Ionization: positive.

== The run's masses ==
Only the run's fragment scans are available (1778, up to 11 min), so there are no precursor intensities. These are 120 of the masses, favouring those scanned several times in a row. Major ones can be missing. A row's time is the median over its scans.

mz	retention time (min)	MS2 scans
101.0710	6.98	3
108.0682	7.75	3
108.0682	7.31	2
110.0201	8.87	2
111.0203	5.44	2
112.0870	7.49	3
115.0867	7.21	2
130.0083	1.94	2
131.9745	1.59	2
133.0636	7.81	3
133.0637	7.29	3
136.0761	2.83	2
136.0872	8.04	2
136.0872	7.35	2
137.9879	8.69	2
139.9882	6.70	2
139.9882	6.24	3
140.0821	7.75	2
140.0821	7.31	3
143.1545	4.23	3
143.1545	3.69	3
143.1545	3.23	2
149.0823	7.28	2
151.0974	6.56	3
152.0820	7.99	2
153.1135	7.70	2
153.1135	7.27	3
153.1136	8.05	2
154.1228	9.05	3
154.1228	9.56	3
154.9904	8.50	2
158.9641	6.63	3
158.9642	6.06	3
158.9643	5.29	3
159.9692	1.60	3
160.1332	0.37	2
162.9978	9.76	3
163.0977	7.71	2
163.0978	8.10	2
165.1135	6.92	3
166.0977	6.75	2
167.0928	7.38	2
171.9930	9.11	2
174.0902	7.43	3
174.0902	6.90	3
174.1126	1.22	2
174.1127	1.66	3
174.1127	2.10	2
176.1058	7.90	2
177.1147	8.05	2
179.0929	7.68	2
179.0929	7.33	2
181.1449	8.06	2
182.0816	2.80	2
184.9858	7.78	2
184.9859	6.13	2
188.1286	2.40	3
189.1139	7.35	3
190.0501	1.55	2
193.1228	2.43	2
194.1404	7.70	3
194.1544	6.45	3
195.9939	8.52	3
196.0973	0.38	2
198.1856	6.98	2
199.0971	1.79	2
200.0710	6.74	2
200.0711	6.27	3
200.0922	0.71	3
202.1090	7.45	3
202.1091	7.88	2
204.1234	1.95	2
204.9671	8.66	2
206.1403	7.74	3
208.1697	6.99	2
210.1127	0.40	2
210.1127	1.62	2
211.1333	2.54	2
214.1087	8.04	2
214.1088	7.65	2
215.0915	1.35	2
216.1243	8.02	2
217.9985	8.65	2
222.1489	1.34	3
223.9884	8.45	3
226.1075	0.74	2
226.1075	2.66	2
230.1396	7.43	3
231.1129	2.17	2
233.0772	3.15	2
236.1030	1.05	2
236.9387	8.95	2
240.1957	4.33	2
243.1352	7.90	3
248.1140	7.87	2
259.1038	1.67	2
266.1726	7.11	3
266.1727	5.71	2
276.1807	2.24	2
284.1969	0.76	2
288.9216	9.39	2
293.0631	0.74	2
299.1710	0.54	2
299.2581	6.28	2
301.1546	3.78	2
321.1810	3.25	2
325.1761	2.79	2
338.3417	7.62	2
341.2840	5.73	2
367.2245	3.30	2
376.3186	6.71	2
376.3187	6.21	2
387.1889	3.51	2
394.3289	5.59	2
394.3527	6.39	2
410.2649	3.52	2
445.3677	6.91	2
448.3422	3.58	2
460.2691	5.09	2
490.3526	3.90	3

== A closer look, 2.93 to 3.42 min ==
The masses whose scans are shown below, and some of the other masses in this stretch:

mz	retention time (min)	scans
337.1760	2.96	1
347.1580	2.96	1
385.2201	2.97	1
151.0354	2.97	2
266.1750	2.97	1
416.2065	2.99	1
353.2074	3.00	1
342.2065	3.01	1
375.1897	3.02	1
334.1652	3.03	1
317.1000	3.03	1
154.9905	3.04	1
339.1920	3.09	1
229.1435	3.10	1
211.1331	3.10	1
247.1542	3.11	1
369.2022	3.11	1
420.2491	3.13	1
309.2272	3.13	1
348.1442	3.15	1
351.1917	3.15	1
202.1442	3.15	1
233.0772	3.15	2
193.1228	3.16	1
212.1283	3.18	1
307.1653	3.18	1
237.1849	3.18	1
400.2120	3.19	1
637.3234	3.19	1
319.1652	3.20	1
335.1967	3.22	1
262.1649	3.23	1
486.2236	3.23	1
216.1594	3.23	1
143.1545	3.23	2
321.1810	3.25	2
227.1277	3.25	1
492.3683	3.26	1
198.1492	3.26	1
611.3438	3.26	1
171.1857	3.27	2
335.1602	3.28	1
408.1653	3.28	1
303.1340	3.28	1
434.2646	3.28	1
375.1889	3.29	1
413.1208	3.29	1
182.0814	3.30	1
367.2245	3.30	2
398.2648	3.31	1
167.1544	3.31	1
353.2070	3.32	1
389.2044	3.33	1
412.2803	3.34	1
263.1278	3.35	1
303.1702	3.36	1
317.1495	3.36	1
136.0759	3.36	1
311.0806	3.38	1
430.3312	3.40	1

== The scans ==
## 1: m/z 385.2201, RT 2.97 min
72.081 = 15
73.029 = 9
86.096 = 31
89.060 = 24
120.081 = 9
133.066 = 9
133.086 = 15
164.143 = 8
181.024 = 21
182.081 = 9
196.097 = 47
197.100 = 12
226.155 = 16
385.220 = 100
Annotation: Small ions: 164.143 C11H18N+, 133.086 C6H13O3+, 120.081 C8H10N+, 89.060 C4H9O2+, 86.096 C5H12N+, 73.029 C3H5O2+, 72.081 C4H10N+.

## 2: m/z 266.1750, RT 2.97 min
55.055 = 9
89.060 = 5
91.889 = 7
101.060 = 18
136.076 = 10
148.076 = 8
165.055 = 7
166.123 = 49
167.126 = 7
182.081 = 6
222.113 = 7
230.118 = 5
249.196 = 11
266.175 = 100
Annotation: C15H24NO3+; most likely C15H23NO3 as [M+H]+. No structure assigned.
Peak formulas, by exact mass: 266.175: precursor | 222.113: C12H16NO3+ (loss of C3H8) | 182.081: C9H12NO3+ (loss of C6H12) | 166.123: C10H16NO+ | 165.055: C9H9O3+ | 148.076: C9H10NO+ | 136.076: C8H10NO+ | 101.060: C5H9O2+ | 55.055: C4H7+

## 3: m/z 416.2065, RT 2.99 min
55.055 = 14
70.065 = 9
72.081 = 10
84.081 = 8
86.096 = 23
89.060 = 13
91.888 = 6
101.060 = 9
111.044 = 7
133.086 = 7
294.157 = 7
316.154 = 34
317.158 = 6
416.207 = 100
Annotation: Ion formula probably C23H30NO6+.
Peak formulas, by exact mass: 416.207: precursor | 316.154: C18H22NO4+ | 111.044: C6H7O2+ | 101.060: C5H9O2+ | 86.096: C5H12N+ | 84.081: C5H10N+ | 72.081: C4H10N+ | 70.065: C4H8N+ | 55.055: C4H7+
Possible structures for C23H29NO6 [M+H]+ (probability): CCC(C)C(NC(=O)OC(C)(C)C)C(=O)Oc1ccc2c3c(c(=O)oc2c1)CCC3, p=0.38 | CC(C)CC(NC(=O)OC(C)(C)C)C(=O)Oc1ccc2c3c(c(=O)oc2c1)CCC3, p=0.07 | Cc1cc(OC(=O)C(NC(=O)OC(C)(C)C)C(C)C)c2c3c(c(=O)oc2c1)CCC3, p=0.04 | other, p=0.51

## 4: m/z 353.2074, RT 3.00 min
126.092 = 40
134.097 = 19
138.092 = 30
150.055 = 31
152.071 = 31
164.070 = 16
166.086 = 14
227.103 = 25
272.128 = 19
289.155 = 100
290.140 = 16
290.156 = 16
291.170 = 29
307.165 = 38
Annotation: Ion formula probably C18H29N2O5+. This ion alone may not settle the call.
Peak formulas, by exact mass: 307.165: C16H23N2O4+ (loss of C2H6O) | 291.170: C16H23N2O3+ (loss of C2H6O2) | 289.155: C16H21N2O3+ | 272.128: C16H18NO3+ | 227.103: C10H15N2O4+ | 166.086: C9H12NO2+ | 164.070: C9H10NO2+ | 152.071: C8H10NO2+ | 150.055: C8H8NO2+ | 138.092: C8H12NO+ | 134.097: C9H12N+ | 126.092: C7H12NO+

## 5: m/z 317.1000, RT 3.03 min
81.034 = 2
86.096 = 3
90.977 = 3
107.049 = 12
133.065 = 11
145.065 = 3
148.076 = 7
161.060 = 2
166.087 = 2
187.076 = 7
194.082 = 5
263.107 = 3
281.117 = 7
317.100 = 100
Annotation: Small ions: 166.087 C9H12NO2+, 107.049 C7H7O+, 86.096 C5H12N+, 81.034 C5H5O+.

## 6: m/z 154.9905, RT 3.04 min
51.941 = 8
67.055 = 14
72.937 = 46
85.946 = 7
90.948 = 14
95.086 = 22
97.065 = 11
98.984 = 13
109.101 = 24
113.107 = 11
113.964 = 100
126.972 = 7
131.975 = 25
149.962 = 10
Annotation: Likely iron adduct ion: FeC4H7N2O+.

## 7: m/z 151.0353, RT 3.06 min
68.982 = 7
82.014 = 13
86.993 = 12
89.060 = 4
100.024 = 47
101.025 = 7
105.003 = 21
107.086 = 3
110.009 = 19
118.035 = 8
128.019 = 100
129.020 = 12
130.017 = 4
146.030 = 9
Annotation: Likely magnesium adduct ion: MgC5H7N2O2+.

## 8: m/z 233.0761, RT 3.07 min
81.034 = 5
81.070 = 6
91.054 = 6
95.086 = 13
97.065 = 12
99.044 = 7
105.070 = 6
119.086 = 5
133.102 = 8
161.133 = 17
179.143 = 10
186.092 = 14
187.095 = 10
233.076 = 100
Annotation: Small ions: 133.102 C10H13+, 119.086 C9H11+, 105.070 C8H9+, 99.044 C5H7O2+, 91.054 C7H7+, 81.070 C6H9+, 81.034 C5H5O+.

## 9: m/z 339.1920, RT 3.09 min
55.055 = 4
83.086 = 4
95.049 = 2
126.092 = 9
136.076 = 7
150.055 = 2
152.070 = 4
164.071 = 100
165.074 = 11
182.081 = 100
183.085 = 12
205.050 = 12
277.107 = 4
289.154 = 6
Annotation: Small ions: 136.076 C8H10NO+, 126.092 C7H12NO+. Candidate ion formulas, none certain: C17H27N2O5+ 0.12.

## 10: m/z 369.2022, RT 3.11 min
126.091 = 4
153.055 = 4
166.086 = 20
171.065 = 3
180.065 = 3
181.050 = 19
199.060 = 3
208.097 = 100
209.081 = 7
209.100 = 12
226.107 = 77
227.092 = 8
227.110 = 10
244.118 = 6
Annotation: Candidate ion formulas, none certain: C18H29N2O6+ 0.44.

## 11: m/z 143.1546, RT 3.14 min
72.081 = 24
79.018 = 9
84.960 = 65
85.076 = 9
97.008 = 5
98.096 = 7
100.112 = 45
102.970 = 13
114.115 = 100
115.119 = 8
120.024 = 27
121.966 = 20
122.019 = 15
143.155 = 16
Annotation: C8H19N2+; most likely C8H18N2 as [M+H]+. No structure assigned.
Peak formulas, by exact mass: 143.155: precursor | 100.112: C6H14N+ (loss of C2H5N) | 98.096: C6H12N+ (loss of C2H7N) | 85.076: C4H9N2+ (loss of C4H10) | 72.081: C4H10N+ (loss of C4H9N)

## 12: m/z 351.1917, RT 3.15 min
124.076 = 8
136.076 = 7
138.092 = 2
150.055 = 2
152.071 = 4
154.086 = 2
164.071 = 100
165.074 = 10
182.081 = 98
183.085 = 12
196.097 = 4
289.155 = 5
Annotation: Small ions: 136.076 C8H10NO+, 124.076 C7H10NO+. Candidate ion formulas, none certain: C18H27N2O5+ 0.42.

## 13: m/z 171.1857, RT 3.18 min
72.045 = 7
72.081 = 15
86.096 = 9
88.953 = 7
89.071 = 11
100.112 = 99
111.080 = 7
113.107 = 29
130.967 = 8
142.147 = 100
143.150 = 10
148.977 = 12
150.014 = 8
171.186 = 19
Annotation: C10H23N2+; most likely C10H22N2 as [M+H]+. No structure assigned.
Peak formulas, by exact mass: 171.186: precursor | 113.107: C6H13N2+ (loss of C4H10) | 100.112: C6H14N+ (loss of C4H9N) | 86.096: C5H12N+ (loss of C5H11N) | 72.081: C4H10N+ (loss of C6H13N)
Possible structures for C10H22N2 [M+H]+ (probability): N,N,N',N'-tetraethylethene-1,2-diamine, CCN(C=CN(CC)CC)CC, p=0.15 | other, p=0.85

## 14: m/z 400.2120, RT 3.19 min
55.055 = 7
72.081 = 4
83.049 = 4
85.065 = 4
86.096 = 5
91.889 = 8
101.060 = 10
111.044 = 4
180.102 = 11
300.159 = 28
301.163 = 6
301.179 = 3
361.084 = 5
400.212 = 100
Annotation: Ion formula probably C23H30NO5+.
Peak formulas, by exact mass: 400.212: precursor | 300.159: C18H22NO3+ | 180.102: C10H14NO2+ | 111.044: C6H7O2+ | 101.060: C5H9O2+ | 86.096: C5H12N+ | 85.065: C5H9O+ | 83.049: C5H7O+ | 72.081: C4H10N+ | 55.055: C4H7+

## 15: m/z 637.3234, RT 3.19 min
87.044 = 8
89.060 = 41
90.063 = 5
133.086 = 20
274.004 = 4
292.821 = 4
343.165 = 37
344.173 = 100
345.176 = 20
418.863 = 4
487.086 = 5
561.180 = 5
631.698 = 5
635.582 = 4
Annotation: C34H45N4O8+; most likely C17H22N2O4 as [2M+H]+. No structure assigned. This ion alone may not settle the call.
Peak formulas, by exact mass: 344.173: C19H24N2O4+• | 343.165: C19H23N2O4+ | 87.044: C4H7O2+

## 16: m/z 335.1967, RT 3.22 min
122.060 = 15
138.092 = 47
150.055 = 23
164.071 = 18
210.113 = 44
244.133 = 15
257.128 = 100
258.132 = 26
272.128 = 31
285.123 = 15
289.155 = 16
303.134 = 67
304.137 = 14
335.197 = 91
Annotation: Likely metal adduct ion.

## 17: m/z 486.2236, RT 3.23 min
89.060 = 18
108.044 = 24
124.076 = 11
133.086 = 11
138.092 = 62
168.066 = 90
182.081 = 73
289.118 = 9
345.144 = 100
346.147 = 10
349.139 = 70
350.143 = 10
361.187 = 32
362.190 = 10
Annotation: Small ions: 168.066 C8H10NO3+, 138.092 C8H12NO+, 133.086 C6H13O3+, 124.076 C7H10NO+, 108.044 C6H6NO+, 89.060 C4H9O2+.

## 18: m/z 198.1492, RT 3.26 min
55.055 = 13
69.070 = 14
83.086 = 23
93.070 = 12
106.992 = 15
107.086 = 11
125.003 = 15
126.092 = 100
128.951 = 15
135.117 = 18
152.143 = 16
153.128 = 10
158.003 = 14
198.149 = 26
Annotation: Ion formula probably C11H20NO2+. This scan alone may not settle the call.
Peak formulas, by exact mass: 198.149: precursor | 153.128: C10H17O+ (loss of CH3NO) | 152.143: C10H18N+ (loss of CH2O2) | 135.117: C10H15+ (loss of CH5NO2) | 126.092: C7H12NO+ (loss of C4H8O) | 107.086: C8H11+ (loss of C3H9NO2) | 93.070: C7H9+ | 83.086: C6H11+ | 69.070: C5H9+ | 55.055: C4H7+

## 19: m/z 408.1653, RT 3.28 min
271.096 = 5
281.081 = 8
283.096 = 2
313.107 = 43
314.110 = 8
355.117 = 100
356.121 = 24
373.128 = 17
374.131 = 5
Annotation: [M+NH4]+ of C20H22O8; best candidate, uncertain: COc1cc(CCC(=O)O)cc(-c2cc(CCC(=O)O)cc(OC)c2O)c1O. Likely class: Phenylpropanoic acids.
Peak formulas, by exact mass: 373.128: C20H21O7+ (loss of H2O + NH3) | 355.117: C20H19O6+ (loss of 2 H2O + NH3) | 313.107: C18H17O5+ | 281.081: C17H13O4+ | 271.096: C16H15O4+
Possible structures for C20H22O8 [M+NH4]+ (probability): COc1cc(CCC(=O)O)cc(-c2cc(CCC(=O)O)cc(OC)c2O)c1O, p=0.64 | other, p=0.36

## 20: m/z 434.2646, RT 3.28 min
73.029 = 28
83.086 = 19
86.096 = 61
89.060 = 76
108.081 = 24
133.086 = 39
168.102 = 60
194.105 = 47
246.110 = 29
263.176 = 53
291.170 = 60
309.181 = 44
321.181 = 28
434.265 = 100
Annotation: Composition C23H36N3O5+; not identified further. This scan alone may not settle the call.
Peak formulas, by exact mass: 434.265: precursor | 321.181: C17H25N2O4+ | 309.181: C16H25N2O4+ | 291.170: C16H23N2O3+ | 263.176: C15H23N2O2+ | 194.105: C10H14N2O2+• | 168.102: C9H14NO2+ | 108.081: C7H10N+ | 86.096: C5H12N+ | 83.086: C6H11+ | 73.029: C3H5O2+

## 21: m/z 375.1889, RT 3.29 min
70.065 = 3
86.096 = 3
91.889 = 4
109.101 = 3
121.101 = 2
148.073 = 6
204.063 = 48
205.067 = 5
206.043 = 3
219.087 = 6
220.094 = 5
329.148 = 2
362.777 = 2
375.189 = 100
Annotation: Ion formula probably C18H28N2NaO5+.
Peak formulas, by exact mass: 375.189: precursor | 329.148: C16H22N2NaO4+ (loss of C2H6O) | 220.094: C10H15NNaO3+ | 219.087: C10H14NNaO3+• | 206.043: C8H9NNaO4+ | 204.063: C9H11NNaO3+ | 148.073: C7H11NNaO+ | 121.101: C9H13+ | 109.101: C8H13+ | 86.096: C5H12N+ | 70.065: C4H8N+

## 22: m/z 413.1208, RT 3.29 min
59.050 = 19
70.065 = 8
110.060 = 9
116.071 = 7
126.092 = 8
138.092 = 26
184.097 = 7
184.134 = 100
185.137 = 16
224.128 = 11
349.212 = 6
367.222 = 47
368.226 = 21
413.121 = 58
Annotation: Comes out with scan 19, and the two masses fit one molecule, C20H22O8, as [M+NH4]+ there and [M+Na]+ here. So this ion is probably C20H22NaO8+.

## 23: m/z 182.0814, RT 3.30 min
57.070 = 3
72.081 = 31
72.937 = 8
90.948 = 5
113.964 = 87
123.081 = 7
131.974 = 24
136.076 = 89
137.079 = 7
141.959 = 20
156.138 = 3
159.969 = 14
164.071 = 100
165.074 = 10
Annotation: Ion formula probably C9H12NO3+.
Peak formulas, by exact mass: 164.071: C9H10NO2+ (loss of H2O) | 136.076: C8H10NO+ (loss of CH2O2) | 123.081: C8H11O+ (loss of CHNO2)

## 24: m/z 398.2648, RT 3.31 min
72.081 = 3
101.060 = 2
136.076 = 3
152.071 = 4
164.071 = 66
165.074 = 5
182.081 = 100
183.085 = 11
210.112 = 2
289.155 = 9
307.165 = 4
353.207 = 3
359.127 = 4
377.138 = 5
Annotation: Candidate ion formulas, none certain: C20H36N3O5+ 0.46.

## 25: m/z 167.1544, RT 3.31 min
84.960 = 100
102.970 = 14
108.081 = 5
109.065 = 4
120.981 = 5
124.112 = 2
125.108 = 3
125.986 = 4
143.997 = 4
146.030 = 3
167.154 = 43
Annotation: Ion formula probably C10H19N2+. The call may need more than this one scan. Much of the strong signal is not assigned to this ion.

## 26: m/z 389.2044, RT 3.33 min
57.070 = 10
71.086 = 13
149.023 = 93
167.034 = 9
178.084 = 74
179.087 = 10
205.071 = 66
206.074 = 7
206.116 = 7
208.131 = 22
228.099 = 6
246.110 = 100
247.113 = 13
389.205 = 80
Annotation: Ion formula probably C19H30N2NaO5+.
Peak formulas, by exact mass: 389.205: precursor | 246.110: C12H17NNaO3+ | 228.099: C12H15NNaO2+ | 208.131: C10H19NNaO2+ | 206.116: C10H17NNaO2+ | 205.071: C9H12NNaO3+• | 178.084: C8H13NNaO2+ | 167.034: C8H7O4+ | 149.023: C8H5O3+ | 71.086: C5H11+ | 57.070: C4H9+

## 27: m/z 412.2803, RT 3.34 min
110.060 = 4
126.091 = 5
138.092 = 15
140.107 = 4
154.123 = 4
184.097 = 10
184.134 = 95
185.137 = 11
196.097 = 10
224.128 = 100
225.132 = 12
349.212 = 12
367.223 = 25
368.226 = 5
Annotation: C21H38N3O5+; most likely C21H34N2O5 as [M+NH4]+. No structure assigned.
Peak formulas, by exact mass: 367.223: C19H31N2O5+ (loss of C2H7N) | 349.212: C19H29N2O4+ | 224.128: C12H18NO3+ | 196.097: C10H14NO3+ | 184.134: C10H18NO2+ | 184.097: C9H14NO3+ | 140.107: C8H14NO+ | 138.092: C8H12NO+ | 126.091: C7H12NO+

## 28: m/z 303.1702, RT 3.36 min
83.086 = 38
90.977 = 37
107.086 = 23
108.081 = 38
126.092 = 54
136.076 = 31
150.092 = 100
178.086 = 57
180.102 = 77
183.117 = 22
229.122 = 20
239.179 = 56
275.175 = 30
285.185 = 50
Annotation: Ion formula probably C17H23N2O3+.
Peak formulas, by exact mass: 275.175: C16H23N2O2+ (loss of CO) | 229.122: C15H17O2+ (loss of C2H6N2O) | 183.117: C14H15+ | 180.102: C10H14NO2+ | 178.086: C10H12NO2+ | 150.092: C9H12NO+ | 136.076: C8H10NO+ | 126.092: C7H12NO+ | 108.081: C7H10N+ | 107.086: C8H11+ | 83.086: C6H11+

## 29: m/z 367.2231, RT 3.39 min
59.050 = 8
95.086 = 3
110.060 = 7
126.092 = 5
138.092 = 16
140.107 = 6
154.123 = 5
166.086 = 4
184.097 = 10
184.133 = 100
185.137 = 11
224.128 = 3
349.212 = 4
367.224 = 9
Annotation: Composition C19H31N2O5+; not identified further. This scan alone may not settle the call.
Peak formulas, by exact mass: 367.224: precursor | 184.133: C10H18NO2+ | 184.097: C9H14NO3+ | 154.123: C9H16NO+ | 140.107: C8H14NO+ | 138.092: C8H12NO+ | 126.092: C7H12NO+ | 110.060: C6H8NO+ | 59.050: C3H7O+

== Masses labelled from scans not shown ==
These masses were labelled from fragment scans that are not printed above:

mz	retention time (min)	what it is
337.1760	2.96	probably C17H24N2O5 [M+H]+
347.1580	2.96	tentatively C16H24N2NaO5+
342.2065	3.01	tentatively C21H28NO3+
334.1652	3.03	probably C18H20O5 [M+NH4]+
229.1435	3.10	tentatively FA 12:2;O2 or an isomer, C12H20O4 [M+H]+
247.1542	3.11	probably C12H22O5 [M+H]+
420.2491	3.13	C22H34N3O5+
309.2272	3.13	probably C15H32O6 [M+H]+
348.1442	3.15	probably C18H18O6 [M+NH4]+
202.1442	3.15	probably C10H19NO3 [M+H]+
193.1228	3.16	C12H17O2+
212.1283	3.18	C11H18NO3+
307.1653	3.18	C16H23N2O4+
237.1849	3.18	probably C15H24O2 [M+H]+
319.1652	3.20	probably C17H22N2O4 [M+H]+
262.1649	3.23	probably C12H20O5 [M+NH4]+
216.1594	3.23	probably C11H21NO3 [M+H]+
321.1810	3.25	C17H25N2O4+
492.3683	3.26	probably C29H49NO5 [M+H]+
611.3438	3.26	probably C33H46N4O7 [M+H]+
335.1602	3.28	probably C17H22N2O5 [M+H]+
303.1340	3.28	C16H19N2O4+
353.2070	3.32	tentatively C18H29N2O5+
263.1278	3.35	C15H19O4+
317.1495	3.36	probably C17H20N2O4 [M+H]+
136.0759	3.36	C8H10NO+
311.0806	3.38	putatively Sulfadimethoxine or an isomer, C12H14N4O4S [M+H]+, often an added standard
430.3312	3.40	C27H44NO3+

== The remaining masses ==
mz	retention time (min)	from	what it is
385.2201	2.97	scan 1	no label
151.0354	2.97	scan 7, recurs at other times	probably a magnesium adduct ion (perhaps background, or a peak's tail)
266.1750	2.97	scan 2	probably C15H23NO3 [M+H]+
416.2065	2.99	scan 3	tentatively C23H30NO6+
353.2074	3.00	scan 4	tentatively C18H29N2O5+
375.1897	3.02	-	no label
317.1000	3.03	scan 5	no label
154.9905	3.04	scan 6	probably an iron adduct ion
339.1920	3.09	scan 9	no label
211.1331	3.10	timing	probably [M+H-H2O]+ of the molecule that gives 229.1435 (tentatively FA 12:2;O2 or an isomer)
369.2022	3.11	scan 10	no label
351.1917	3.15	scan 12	no label
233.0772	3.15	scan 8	no label
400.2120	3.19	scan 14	tentatively C23H30NO5+
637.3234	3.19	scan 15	probably C17H22N2O4 [2M+H]+
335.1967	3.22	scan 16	probably a metal adduct ion
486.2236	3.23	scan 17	no label
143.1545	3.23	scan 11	probably C8H18N2 [M+H]+
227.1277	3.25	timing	probably [M+H-H2O]+ of the molecule that gives 262.1649 (C12H20O5)
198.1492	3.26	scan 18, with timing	probably [M+H-H2O]+ of the molecule that gives 216.1594 (C11H21NO3)
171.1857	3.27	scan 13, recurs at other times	probably C10H22N2 [M+H]+ (perhaps background, or a peak's tail)
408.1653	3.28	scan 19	tentatively COc1cc(CCC(=O)O)cc(-c2cc(CCC(=O)O)cc(OC)c2O)c1O, C20H22O8 [M+NH4]+
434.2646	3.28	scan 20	probably C23H36N3O5+
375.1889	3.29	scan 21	tentatively C18H28N2NaO5+
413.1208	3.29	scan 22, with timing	probably [M+Na]+ of the molecule that gives 408.1653 (C20H22O8)
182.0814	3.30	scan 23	tentatively C9H12NO3+
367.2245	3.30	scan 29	probably C19H31N2O5+
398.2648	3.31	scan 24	no label
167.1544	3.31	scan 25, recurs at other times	tentatively C10H19N2+ (the spectrum may be mixed) (perhaps background, or a peak's tail)
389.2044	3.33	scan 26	tentatively C19H30N2NaO5+
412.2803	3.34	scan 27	probably C21H34N2O5 [M+NH4]+
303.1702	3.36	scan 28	tentatively C17H23N2O3+

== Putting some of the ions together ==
- At 3.10 min, 2 masses probably come from one molecule, tentatively FA 12:2;O2 or an isomer (C12H20O4): 229.1435 [M+H]+ and 211.1331 [M+H-H2O]+.
- At 3.23 min, 2 masses probably come from one molecule, C12H20O5: 262.1649 [M+NH4]+ and 227.1277 [M+H-H2O]+.
- At 3.23 min, 2 masses probably come from one molecule, C11H21NO3: 216.1594 [M+H]+ and 198.1492 [M+H-H2O]+.
- At 3.28 min, 2 masses probably come from one molecule, tentatively COc1cc(CCC(=O)O)cc(-c2cc(CCC(=O)O)cc(OC)c2O)c1O (C20H22O8): 408.1653 [M+NH4]+ and 413.1208 [M+Na]+.